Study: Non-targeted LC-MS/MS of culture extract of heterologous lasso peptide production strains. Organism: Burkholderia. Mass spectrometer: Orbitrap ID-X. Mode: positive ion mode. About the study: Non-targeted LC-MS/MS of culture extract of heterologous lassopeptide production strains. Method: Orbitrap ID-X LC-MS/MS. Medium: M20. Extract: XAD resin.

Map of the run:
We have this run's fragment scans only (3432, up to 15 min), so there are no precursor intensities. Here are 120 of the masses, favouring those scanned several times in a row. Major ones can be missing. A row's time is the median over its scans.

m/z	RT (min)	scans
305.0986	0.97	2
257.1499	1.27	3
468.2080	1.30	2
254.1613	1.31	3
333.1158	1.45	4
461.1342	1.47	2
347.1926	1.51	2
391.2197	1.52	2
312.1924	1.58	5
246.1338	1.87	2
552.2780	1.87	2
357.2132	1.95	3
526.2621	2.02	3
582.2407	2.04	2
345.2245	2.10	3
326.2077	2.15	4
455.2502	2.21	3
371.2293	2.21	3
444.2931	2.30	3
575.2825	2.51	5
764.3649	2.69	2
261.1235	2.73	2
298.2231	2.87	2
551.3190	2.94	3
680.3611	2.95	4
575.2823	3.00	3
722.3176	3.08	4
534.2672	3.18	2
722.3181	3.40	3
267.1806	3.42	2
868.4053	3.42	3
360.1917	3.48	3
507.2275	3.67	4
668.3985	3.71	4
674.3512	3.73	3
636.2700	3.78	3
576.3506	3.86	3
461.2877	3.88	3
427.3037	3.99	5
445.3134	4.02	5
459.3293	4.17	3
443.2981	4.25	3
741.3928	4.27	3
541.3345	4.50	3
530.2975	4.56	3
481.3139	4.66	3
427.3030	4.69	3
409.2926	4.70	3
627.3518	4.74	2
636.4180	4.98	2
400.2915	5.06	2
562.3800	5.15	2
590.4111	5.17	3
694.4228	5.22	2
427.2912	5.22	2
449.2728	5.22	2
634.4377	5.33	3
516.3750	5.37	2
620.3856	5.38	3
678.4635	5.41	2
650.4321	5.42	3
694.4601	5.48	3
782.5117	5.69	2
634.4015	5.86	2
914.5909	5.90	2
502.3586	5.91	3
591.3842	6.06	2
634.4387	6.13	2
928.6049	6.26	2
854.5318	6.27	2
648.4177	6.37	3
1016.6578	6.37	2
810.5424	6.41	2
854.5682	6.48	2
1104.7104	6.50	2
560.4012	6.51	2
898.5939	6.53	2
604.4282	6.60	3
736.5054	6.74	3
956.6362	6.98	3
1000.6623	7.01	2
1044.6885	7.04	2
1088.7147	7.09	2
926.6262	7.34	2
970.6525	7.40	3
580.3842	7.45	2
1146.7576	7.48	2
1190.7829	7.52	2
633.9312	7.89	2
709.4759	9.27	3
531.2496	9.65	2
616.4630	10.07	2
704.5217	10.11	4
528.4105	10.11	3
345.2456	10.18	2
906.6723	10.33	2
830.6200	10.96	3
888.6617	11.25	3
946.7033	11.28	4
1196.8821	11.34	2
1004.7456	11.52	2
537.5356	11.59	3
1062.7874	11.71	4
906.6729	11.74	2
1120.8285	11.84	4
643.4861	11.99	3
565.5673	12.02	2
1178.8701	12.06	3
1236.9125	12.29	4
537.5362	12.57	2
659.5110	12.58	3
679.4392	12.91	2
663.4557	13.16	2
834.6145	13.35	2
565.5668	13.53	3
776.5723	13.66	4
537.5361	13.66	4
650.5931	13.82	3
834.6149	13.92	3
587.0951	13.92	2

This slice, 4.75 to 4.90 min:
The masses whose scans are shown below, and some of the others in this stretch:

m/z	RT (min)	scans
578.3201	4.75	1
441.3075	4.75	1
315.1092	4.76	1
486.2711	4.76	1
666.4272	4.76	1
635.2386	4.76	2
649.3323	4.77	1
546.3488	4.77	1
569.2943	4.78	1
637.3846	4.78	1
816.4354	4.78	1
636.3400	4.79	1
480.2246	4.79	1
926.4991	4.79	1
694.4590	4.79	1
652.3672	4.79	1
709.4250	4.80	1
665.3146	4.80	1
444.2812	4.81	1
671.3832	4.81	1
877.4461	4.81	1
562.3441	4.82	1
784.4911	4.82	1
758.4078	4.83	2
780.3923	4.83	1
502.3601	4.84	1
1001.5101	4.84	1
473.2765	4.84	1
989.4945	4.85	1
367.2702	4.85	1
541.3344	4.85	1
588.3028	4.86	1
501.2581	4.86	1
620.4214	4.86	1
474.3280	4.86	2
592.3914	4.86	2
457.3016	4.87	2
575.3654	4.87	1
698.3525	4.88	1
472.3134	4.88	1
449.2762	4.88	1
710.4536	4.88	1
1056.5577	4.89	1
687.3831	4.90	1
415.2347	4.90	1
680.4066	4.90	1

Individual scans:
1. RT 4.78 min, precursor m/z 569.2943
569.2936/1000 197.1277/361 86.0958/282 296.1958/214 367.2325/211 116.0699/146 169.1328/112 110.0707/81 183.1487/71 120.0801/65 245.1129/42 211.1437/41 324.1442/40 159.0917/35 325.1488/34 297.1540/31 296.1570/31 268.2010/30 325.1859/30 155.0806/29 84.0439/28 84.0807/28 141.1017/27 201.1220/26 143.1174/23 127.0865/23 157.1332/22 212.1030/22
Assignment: Ion C25H41N6O9+, likely [M+H]+ of C25H40N6O9; structure open. This scan alone may not settle the call.
Peaks: 84.0439 = C4H6NO+; 84.0807 = C5H10N+; 86.0958 = C5H12N+; 110.0707 = C5H8N3+; 116.0699 = C5H10NO2+; 120.0801 = C8H10N+; 127.0865 = C6H11N2O+; 141.1017 = C7H13N2O+; 143.1174 = C7H15N2O+; 155.0806 = C7H11N2O2+; 157.1332 = C8H17N2O+; 159.0917 = C10H11N2+; 169.1328 = C9H17N2O+; 183.1487 = C10H19N2O+; 197.1277 = C10H17N2O2+; 211.1437 = C11H19N2O2+; 212.1030 = C9H14N3O3+; 245.1129 = C10H17N2O5+; 268.2010 = C14H26N3O2+; 296.1570 = C9H22N5O6+; 296.1958 = C15H26N3O3+; 297.1540 = C12H25O8+; 324.1442 = C16H22NO6+; 325.1488 = C13H25O9+; 569.2936 = C25H41N6O9+ (precursor)

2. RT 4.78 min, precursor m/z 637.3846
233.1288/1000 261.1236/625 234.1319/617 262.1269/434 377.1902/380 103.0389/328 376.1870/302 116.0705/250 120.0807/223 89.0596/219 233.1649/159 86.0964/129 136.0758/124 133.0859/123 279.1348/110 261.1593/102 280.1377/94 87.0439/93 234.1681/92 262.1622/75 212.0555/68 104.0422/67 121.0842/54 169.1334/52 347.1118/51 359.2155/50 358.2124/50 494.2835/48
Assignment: Small ions: 169.1334 C9H17N2O+, 136.0758 C8H10NO+, 120.0807 C8H10N+, 116.0705 C5H10NO2+, 103.0389 C4H7O3+, 89.0596 C4H9O2+, 87.0439 C4H7O2+, 86.0964 C5H12N+. Commonly read as 120.0807 (phenylalanine immonium), 89.0596 (polyethylene glycol unit), though other structures fit.

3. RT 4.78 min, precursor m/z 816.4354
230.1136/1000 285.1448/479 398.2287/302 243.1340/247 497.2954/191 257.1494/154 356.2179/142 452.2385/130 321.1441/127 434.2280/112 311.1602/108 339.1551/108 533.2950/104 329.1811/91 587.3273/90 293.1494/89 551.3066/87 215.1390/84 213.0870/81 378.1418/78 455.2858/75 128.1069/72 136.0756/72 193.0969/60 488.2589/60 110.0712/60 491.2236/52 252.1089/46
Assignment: Small ions: 136.0756 C8H10NO+, 128.1069 C7H14NO+, 110.0712 C5H8N3+.

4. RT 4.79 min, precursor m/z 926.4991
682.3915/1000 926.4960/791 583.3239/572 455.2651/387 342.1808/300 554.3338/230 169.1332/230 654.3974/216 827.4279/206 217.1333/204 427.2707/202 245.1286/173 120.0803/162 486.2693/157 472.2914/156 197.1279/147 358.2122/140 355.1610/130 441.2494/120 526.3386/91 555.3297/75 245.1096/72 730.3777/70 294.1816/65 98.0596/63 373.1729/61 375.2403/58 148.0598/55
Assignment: Tentatively CCC(C)C(NC(=O)C(Cc1ccccc1)NC(=O)C1CCCN1C(=O)C1CCCN1C(=O)C(N)C(C)C)C(=O)NC(CCC(N)=O)C(=O)N1CCCC1C(=O)NC(CCC(=O)O)C(=O)O or a related isomer (C45H67N9O12, [M+H]+).
Peaks: 98.0596 = C5H8NO+; 120.0803 = C8H10N+; 148.0598 = C5H10NO4+; 169.1332 = C9H17N2O+; 197.1279 = C10H17N2O2+; 217.1333 = C13H17N2O+; 245.1286 = C14H17N2O2+; 294.1816 = C15H24N3O3+; 342.1808 = C19H24N3O3+; 358.2122 = C20H28N3O3+; 827.4279 = C40H59N8O11+ (C5H9NO lost); 926.4960 = C45H68N9O12+ (precursor)

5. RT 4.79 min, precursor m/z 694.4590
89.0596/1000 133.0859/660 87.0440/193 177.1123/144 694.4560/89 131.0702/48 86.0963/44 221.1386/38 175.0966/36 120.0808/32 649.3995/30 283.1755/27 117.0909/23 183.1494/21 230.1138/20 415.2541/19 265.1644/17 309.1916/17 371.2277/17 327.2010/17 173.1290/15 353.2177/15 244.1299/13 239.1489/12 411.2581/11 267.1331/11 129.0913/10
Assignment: Ion C31H68NO15+, likely [M+NH4]+ of C31H64O15; structure open.
Peaks: 87.0440 = C4H7O2+; 89.0596 = C4H9O2+; 131.0702 = C6H11O3+; 177.1123 = C8H17O4+; 694.4560 = C31H68NO15+ (precursor)

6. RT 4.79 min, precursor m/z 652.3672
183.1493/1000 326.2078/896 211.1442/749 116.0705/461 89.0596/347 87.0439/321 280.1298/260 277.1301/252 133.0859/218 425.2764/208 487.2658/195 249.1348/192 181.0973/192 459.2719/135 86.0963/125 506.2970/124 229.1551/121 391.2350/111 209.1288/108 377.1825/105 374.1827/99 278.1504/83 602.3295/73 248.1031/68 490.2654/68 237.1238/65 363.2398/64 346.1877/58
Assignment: Ion C30H50N7O9+, likely [M+H]+ of C30H49N7O9; structure open. This scan alone may not settle the call.
Peaks: 86.0963 = C5H12N+; 87.0439 = C4H7O2+; 89.0596 = C4H9O2+; 116.0705 = C5H10NO2+; 181.0973 = C9H13N2O2+; 183.1493 = C10H19N2O+; 209.1288 = C11H17N2O2+; 211.1442 = C11H19N2O2+; 229.1551 = C11H21N2O3+; 237.1238 = C12H17N2O3+; 248.1031 = C12H14N3O3+; 249.1348 = C12H17N4O2+; 277.1301 = C13H17N4O3+; 278.1504 = C14H20N3O3+; 346.1877 = C17H24N5O3+; 363.2398 = C19H31N4O3+; 374.1827 = C18H24N5O4+; 377.1825 = C18H25N4O5+; 391.2350 = C20H31N4O4+; 490.2654 = C24H36N5O6+; 506.2970 = C25H40N5O6+; 602.3295 = C29H44N7O7+

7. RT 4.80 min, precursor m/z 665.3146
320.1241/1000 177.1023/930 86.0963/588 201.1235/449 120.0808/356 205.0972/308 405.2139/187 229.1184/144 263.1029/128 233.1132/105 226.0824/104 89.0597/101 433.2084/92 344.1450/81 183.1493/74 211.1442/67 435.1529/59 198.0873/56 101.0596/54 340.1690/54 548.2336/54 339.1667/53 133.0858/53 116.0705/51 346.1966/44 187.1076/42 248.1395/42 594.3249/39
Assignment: Tentative composition C30H45N6O11+.
Chance of each structure for C30H44N6O11 [M+H]+: 0.11 CCC(C)C(N)C(=O)NC(CC(=O)O)C(=O)NCC(=O)NC(Cc1ccccc1)C(=O)NC(C(=O)NC(CC(=O)O)C(=O)O)C(C)C (in silico); 0.03 CC(C)C(N)C(=O)NC(C(=O)NCC(=O)NC(Cc1ccccc1)C(=O)NC(CC(=O)O)C(=O)NC(CCC(=O)O)C(=O)O)C(C)C (in silico); 0.86 not listed
Peaks: 86.0963 = C5H12N+; 89.0597 = C4H9O2+; 101.0596 = C5H9O2+; 116.0705 = C5H10NO2+; 120.0808 = C8H10N+; 177.1023 = C10H13N2O+; 183.1493 = C10H19N2O+; 187.1076 = C8H15N2O3+; 198.0873 = C8H12N3O3+; 201.1235 = C9H17N2O3+; 205.0972 = C11H13N2O2+; 211.1442 = C11H19N2O2+; 226.0824 = C9H12N3O4+; 229.1184 = C10H17N2O4+; 233.1132 = C9H17N2O5+; 248.1395 = C13H18N3O2+; 320.1241 = C15H18N3O5+; 339.1667 = C15H23N4O5+; 340.1690 = C24H22NO+; 344.1450 = C14H22N3O7+; 346.1966 = C15H28N3O6+; 405.2139 = C20H29N4O5+; 548.2336 = C25H34N5O9+

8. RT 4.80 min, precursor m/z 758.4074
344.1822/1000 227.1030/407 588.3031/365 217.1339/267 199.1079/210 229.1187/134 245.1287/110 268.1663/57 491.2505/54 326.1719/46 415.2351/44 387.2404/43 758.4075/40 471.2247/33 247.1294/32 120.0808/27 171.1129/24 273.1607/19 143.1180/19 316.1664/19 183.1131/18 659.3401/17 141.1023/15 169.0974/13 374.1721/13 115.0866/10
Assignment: Ion C37H56N7O10+, likely [M+H]+ of C37H55N7O10; structure open. Class: Carboxylic acids and derivatives.
Chance of each structure for C37H55N7O10 [M+H]+: 0.22 CC(NC(=O)C(N)C(C)C)C(=O)N1CCCC1C(=O)NC(Cc1ccccc1)C(=O)N1CCCC1C(=O)NC(CCC(=O)O)C(=O)NC(C(=O)O)C(C)C (in silico); 0.78 not listed
Peaks: 199.1079 = C9H15N2O3+; 217.1339 = C13H17N2O+; 245.1287 = C14H17N2O2+; 268.1663 = C13H22N3O3+; 491.2505 = C24H35N4O7+; 588.3031 = C29H42N5O8+; 758.4075 = C37H56N7O10+ (precursor)

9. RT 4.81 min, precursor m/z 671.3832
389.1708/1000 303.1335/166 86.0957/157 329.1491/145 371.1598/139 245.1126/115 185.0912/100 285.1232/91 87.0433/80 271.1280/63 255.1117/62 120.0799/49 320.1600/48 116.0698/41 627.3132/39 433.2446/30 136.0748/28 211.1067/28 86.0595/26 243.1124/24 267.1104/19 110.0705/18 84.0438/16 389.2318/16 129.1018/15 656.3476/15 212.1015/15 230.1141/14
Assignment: Small ions: 87.0433 C4H7O2+, 86.0957 C5H12N+. Commonly read as 86.0957 (leucine or isoleucine immonium), though other structures fit.

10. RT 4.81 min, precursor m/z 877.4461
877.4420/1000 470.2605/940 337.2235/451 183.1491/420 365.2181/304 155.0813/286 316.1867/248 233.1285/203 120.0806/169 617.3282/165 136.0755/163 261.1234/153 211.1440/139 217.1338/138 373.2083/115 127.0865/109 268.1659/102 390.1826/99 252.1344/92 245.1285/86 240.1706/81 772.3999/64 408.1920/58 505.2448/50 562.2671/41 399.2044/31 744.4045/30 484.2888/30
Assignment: Ion C44H61N8O11+, likely [M+H]+ of C44H60N8O11; structure open.
Peaks: 120.0806 = C8H10N+; 127.0865 = C6H11N2O+; 136.0755 = C8H10NO+; 155.0813 = C7H11N2O2+; 183.1491 = C10H19N2O+; 211.1440 = C11H19N2O2+; 217.1338 = C13H17N2O+; 233.1285 = C13H17N2O2+; 240.1706 = C12H22N3O2+; 245.1285 = C14H17N2O2+; 252.1344 = C12H18N3O3+; 261.1234 = C14H17N2O3+; 268.1659 = C13H22N3O3+; 877.4420 = C44H61N8O11+ (precursor)

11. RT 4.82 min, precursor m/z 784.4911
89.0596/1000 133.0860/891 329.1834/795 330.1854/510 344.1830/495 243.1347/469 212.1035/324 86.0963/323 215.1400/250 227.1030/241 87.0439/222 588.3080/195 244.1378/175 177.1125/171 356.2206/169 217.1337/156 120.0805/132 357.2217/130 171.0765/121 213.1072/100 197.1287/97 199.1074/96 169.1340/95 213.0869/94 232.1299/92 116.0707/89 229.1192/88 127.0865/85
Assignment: Tentative composition C34H74NO18+.
Peaks: 87.0439 = C4H7O2+; 89.0596 = C4H9O2+; 177.1125 = C8H17O4+; 212.1035 = C11H16O4+•; 329.1834 = C16H27NO6+•; 330.1854 = C23H24NO+; 344.1830 = C17H28O7+•; 356.2206 = C22H30NO3+; 357.2217 = C26H29O+

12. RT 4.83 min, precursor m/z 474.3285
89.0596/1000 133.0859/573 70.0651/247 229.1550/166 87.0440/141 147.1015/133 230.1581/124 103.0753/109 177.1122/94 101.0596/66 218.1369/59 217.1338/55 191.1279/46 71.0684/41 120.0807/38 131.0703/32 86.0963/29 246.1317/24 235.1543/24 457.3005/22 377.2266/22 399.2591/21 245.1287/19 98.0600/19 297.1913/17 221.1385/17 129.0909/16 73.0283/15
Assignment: Composition C21H48NO10+; not identified further. This scan alone may not settle the call.
Peaks: 87.0440 = C4H7O2+; 89.0596 = C4H9O2+; 101.0596 = C5H9O2+; 103.0753 = C5H11O2+; 147.1015 = C7H15O3+; 177.1122 = C8H17O4+; 191.1279 = C9H19O4+

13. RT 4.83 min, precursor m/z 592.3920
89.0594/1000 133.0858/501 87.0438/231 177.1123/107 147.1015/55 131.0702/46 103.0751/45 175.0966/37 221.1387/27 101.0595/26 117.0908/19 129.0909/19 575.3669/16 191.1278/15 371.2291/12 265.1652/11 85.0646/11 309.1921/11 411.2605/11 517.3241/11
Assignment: Ion C26H58NO13+, likely [M+NH4]+ of C26H54O13; structure open.
Chance of each structure for C26H54O13 [M+NH4]+: 0.43 CCOCCOCCOCCOCCOCCOCCOCCOCCOCCOCCOCCOCCO; 0.05 OCCOCCOCCOCCOCCOCCCCOCCOCCOCCOCCOCCOCCO; 0.52 not listed
Peaks: 87.0438 = C4H7O2+; 89.0594 = C4H9O2+; 103.0751 = C5H11O2+; 131.0702 = C6H11O3+; 147.1015 = C7H15O3+; 177.1123 = C8H17O4+

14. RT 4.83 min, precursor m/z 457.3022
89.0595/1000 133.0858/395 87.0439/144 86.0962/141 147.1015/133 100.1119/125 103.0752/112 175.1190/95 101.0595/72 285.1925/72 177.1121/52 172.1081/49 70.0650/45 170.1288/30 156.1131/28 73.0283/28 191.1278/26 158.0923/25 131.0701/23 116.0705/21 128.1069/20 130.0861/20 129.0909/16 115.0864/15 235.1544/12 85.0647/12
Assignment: Formula candidates: C22H41N4O6+ 0.24. Small ions: 147.1015 C7H15O3+, 103.0752 C5H11O2+, 101.0595 C5H9O2+, 100.1119 C6H14N+, 89.0595 C4H9O2+, 87.0439 C4H7O2+, 86.0962 C5H12N+. Commonly read as 89.0595 (polyethylene glycol unit), though other structures fit.

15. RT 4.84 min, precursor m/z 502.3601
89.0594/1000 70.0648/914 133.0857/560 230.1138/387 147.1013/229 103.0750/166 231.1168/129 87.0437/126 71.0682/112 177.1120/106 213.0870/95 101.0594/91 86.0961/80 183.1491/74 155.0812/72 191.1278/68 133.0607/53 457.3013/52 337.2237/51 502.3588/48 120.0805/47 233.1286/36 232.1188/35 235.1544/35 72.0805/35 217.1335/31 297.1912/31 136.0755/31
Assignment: Tentative composition C23H52NO10+. This scan alone may not settle the call.
Peaks: 87.0437 = C4H7O2+; 89.0594 = C4H9O2+; 101.0594 = C5H9O2+; 103.0750 = C5H11O2+; 147.1013 = C7H15O3+; 177.1120 = C8H17O4+; 191.1278 = C9H19O4+; 457.3013 = C21H45O10+ (C2H7N lost); 502.3588 = C23H52NO10+ (precursor)

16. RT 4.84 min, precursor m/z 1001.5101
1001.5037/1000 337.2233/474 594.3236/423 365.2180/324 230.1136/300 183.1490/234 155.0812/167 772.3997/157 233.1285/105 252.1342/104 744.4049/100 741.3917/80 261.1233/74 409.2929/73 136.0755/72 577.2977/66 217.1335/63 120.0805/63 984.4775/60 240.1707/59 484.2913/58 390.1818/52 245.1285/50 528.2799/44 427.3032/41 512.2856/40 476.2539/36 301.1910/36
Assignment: Tentatively CCC(C)C(NC(=O)C1CCCN1C(=O)CNC(=O)C1CCCN1C(=O)C(Cc1ccccc1)NC(=O)C1CCCN1C(=O)C(N)Cc1ccc(O)cc1)C(=O)N1CCCC1C(=O)NC(CC(N)=O)C(=O)O or a related isomer (C50H68N10O12, [M+H]+).
Chance of each structure for C50H68N10O12 [M+H]+: 0.38 CCC(C)C(NC(=O)C1CCCN1C(=O)CNC(=O)C1CCCN1C(=O)C(Cc1ccccc1)NC(=O)C1CCCN1C(=O)C(N)Cc1ccc(O)cc1)C(=O)N1CCCC1C(=O)NC(CC(N)=O)C(=O)O; 0.62 not listed
Peaks: 120.0805 = C8H10N+; 136.0755 = C8H10NO+; 155.0812 = C7H11N2O2+; 183.1490 = C10H19N2O+; 217.1335 = C13H17N2O+; 230.1136 = C9H16N3O4+; 233.1285 = C13H17N2O2+; 240.1707 = C12H22N3O2+; 245.1285 = C14H17N2O2+; 252.1342 = C12H18N3O3+; 261.1233 = C14H17N2O3+; 301.1910 = C18H25N2O2+; 984.4775 = C50H66N9O12+ (NH3 lost); 1001.5037 = C50H69N10O12+ (precursor)

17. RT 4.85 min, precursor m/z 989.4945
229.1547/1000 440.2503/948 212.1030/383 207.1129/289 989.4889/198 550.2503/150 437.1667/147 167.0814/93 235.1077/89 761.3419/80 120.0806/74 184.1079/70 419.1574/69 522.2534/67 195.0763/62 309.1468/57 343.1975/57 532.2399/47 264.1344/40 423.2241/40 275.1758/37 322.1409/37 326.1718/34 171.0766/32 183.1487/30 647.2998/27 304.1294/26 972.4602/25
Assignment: Ion C45H69N10O15+, likely [M+H]+ of C45H68N10O15; structure open.
Peaks: 120.0806 = C8H10N+; 167.0814 = C8H11N2O2+; 184.1079 = C8H14N3O2+; 195.0763 = C9H11N2O3+; 207.1129 = C11H15N2O2+; 212.1030 = C9H14N3O3+; 229.1547 = C11H21N2O3+; 235.1077 = C12H15N2O3+; 264.1344 = C13H18N3O3+; 761.3419 = C29H49N10O14+; 989.4889 = C45H69N10O15+ (precursor)

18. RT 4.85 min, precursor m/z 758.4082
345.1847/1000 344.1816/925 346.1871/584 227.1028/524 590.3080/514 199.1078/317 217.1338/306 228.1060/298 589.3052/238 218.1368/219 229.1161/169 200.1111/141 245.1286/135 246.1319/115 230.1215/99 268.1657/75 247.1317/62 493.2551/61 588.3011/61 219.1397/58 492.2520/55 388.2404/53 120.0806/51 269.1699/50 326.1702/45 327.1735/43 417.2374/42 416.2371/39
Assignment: Ion C37H56N7O10+, likely [M+H]+ of C37H55N7O10; structure open. This scan alone may not settle the call.
Chance of each structure for C37H55N7O10 [M+H]+: 0.18 CC(NC(=O)C(N)C(C)C)C(=O)N1CCCC1C(=O)NC(Cc1ccccc1)C(=O)N1CCCC1C(=O)NC(CCC(=O)O)C(=O)NC(C(=O)O)C(C)C (in silico); 0.82 not listed
Peaks: 120.0806 = C8H10N+; 199.1078 = C9H15N2O3+; 217.1338 = C13H17N2O+; 227.1028 = C10H15N2O4+; 229.1161 = C8H15N5O3+•; 245.1286 = C14H17N2O2+; 268.1657 = C13H22N3O3+; 269.1699 = C10H25N2O6+; 326.1702 = C15H24N3O5+; 327.1735 = C24H23O+; 345.1847 = C24H25O2+; 388.2404 = C13H34N5O8+; 417.2374 = C23H33N2O5+; 590.3080 = C30H44N3O9+

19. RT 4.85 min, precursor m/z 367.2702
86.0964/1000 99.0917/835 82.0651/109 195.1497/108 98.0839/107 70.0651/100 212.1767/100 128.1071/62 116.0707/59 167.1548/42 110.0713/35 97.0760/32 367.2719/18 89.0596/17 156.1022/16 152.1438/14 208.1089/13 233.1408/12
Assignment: Formula candidates: C19H35N4O3+ 0.55. Top candidate: [M+H]+ of C19H34N4O3. If C19H35N4O3+: assigned ions: 195.1497 C11H19N2O+, 167.1548 C10H19N2+, 128.1071 C7H14NO+, 116.0707 C5H10NO2+, 99.0917 C5H11N2+, 86.0964 C5H12N+, 82.0651 C5H8N+, 70.0651 C4H8N+.

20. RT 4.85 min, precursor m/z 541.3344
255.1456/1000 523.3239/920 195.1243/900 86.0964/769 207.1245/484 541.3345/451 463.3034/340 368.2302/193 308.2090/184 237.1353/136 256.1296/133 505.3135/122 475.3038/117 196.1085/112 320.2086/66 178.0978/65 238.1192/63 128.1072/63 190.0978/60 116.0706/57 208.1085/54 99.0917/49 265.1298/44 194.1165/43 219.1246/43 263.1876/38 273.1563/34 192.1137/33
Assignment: Tentative composition C25H45N6O7+. This ion alone may not settle the call.
Peaks: 86.0964 = C5H12N+; 99.0917 = C5H11N2+; 116.0706 = C5H10NO2+; 128.1072 = C7H14NO+; 178.0978 = C9H12N3O+; 190.0978 = C10H12N3O+; 195.1243 = C9H15N4O+; 196.1085 = C9H14N3O2+; 207.1245 = C10H15N4O+; 208.1085 = C10H14N3O2+; 219.1246 = C11H15N4O+; 237.1353 = C11H17N4O2+; 238.1192 = C11H16N3O3+; 255.1456 = C11H19N4O3+; 256.1296 = C11H18N3O4+; 265.1298 = C12H17N4O3+; 308.2090 = C15H26N5O2+; 320.2086 = C16H26N5O2+; 368.2302 = C17H30N5O4+; 463.3034 = C23H39N6O4+ (C2H6O3 lost); 475.3038 = C24H39N6O4+; 505.3135 = C25H41N6O5+ (2 H2O lost); 523.3239 = C25H43N6O6+ (H2O lost); 541.3345 = C25H45N6O7+ (precursor)

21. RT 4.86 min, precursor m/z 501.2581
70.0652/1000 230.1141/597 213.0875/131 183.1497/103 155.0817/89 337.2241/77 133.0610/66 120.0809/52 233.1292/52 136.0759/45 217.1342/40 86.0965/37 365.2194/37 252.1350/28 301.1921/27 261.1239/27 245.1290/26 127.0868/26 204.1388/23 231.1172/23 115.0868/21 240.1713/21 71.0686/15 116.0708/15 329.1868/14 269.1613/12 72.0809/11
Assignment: Small ions: 155.0817 C7H11N2O2+, 120.0809 C8H10N+, 70.0652 C4H8N+. Commonly read as 70.0652 (proline immonium), though other structures fit.

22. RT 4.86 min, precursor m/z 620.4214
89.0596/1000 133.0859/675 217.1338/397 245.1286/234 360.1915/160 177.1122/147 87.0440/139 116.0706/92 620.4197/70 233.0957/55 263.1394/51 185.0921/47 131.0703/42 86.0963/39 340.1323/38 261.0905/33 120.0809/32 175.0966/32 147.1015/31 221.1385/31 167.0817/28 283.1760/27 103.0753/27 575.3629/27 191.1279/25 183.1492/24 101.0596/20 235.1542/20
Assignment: Ion C28H62NO13+, likely [M+NH4]+ of C28H58O13; structure open. Class: Organooxygen compounds.
Peaks: 87.0440 = C4H7O2+; 89.0596 = C4H9O2+; 131.0703 = C6H11O3+; 177.1122 = C8H17O4+; 233.0957 = C17H13O+; 620.4197 = C28H62NO13+ (precursor)

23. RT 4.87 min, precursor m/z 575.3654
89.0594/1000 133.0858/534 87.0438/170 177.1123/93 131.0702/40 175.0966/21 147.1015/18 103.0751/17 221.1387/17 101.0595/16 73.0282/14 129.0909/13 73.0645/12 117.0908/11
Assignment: Appears at about the same time as scan 13, and together they fit one molecule, C26H54O13, as [M+NH4]+ there and [M+H]+ here. Tentatively OCCOCCOCCOCCOCCOCCCCOCCOCCOCCOCCOCCOCCO or a related isomer (C26H54O13, [M+H]+).
Peaks: 87.0438 = C4H7O2+; 89.0594 = C4H9O2+; 177.1123 = C8H17O4+

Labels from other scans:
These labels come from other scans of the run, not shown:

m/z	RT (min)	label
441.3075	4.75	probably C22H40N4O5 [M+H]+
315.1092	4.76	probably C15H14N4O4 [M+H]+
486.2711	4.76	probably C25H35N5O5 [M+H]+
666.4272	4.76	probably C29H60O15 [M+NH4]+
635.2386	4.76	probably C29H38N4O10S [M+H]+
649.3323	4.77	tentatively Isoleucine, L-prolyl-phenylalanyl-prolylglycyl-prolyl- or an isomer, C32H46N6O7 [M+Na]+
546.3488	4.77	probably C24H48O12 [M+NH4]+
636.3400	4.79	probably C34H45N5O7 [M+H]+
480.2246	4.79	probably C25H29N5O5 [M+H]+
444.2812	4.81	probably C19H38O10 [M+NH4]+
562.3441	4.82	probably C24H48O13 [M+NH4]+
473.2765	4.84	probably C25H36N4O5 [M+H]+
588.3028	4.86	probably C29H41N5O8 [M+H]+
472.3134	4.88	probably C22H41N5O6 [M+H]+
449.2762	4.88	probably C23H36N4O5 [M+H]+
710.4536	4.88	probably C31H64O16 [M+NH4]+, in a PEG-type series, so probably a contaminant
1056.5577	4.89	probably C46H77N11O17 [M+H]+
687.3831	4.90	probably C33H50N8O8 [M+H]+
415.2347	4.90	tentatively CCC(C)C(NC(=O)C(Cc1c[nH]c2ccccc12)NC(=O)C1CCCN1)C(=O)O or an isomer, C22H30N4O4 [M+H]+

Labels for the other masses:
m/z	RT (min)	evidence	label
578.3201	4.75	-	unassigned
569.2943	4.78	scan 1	probably C25H40N6O9 [M+H]+
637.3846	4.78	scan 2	unassigned
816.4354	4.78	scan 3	unassigned
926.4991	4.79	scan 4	tentatively CCC(C)C(NC(=O)C(Cc1ccccc1)NC(=O)C1CCCN1C(=O)C1CCCN1C(=O)C(N)C(C)C)C(=O)NC(CCC(N)=O)C(=O)N1CCCC1C(=O)NC(CCC(=O)O)C(=O)O or an isomer, C45H67N9O12 [M+H]+
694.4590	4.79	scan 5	probably C31H64O15 [M+NH4]+
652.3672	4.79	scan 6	probably C30H49N7O9 [M+H]+
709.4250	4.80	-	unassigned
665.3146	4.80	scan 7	tentatively C30H45N6O11+
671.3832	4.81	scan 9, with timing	probably [M+Na]+ of the molecule that gives 666.4272 (C29H60O15)
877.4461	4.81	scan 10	probably C44H60N8O11 [M+H]+
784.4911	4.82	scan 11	tentatively C34H74NO18+
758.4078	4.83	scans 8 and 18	probably C37H55N7O10 [M+H]+
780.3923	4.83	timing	probably [M+Na]+ of the molecule that gives 758.4078 (C37H55N7O10)
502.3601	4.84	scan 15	tentatively C23H52NO10+, in a PEG-type series, so probably a contaminant
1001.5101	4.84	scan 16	tentatively CCC(C)C(NC(=O)C1CCCN1C(=O)CNC(=O)C1CCCN1C(=O)C(Cc1ccccc1)NC(=O)C1CCCN1C(=O)C(N)Cc1ccc(O)cc1)C(=O)N1CCCC1C(=O)NC(CC(N)=O)C(=O)O or an isomer, C50H68N10O12 [M+H]+
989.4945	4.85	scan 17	probably C45H68N10O15 [M+H]+
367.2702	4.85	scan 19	unassigned
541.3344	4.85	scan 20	tentatively C25H45N6O7+
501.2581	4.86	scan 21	unassigned
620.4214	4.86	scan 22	probably C28H58O13 [M+NH4]+
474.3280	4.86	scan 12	probably C21H48NO10+, in a PEG-type series, so probably a contaminant
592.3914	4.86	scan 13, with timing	probably [M+NH4]+ of the molecule that gives 575.3654 (tentatively OCCOCCOCCOCCOCCOCCCCOCCOCCOCCOCCOCCOCCO or an isomer), usually a lab contaminant
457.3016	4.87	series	likely a PEG-type polymer or detergent, in a series with steps of C2H4O
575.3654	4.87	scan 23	tentatively OCCOCCOCCOCCOCCOCCCCOCCOCCOCCOCCOCCOCCO or an isomer, C26H54O13 [M+H]+, usually a lab contaminant
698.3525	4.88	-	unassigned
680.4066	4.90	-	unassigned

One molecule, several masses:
- At 4.76 min, 2 masses probably come from one molecule, C29H60O15: 666.4272 [M+NH4]+ and 671.3832 [M+Na]+.
- At 4.83 min, 2 masses probably come from one molecule, C37H55N7O10: 758.4078 [M+H]+ and 780.3923 [M+Na]+.
- At 4.87 min, 2 masses probably come from one molecule, tentatively OCCOCCOCCOCCOCCOCCCCOCCOCCOCCOCCOCCOCCO or an isomer (C26H54O13), usually a lab contaminant: 575.3654 [M+H]+ and 592.3914 [M+NH4]+.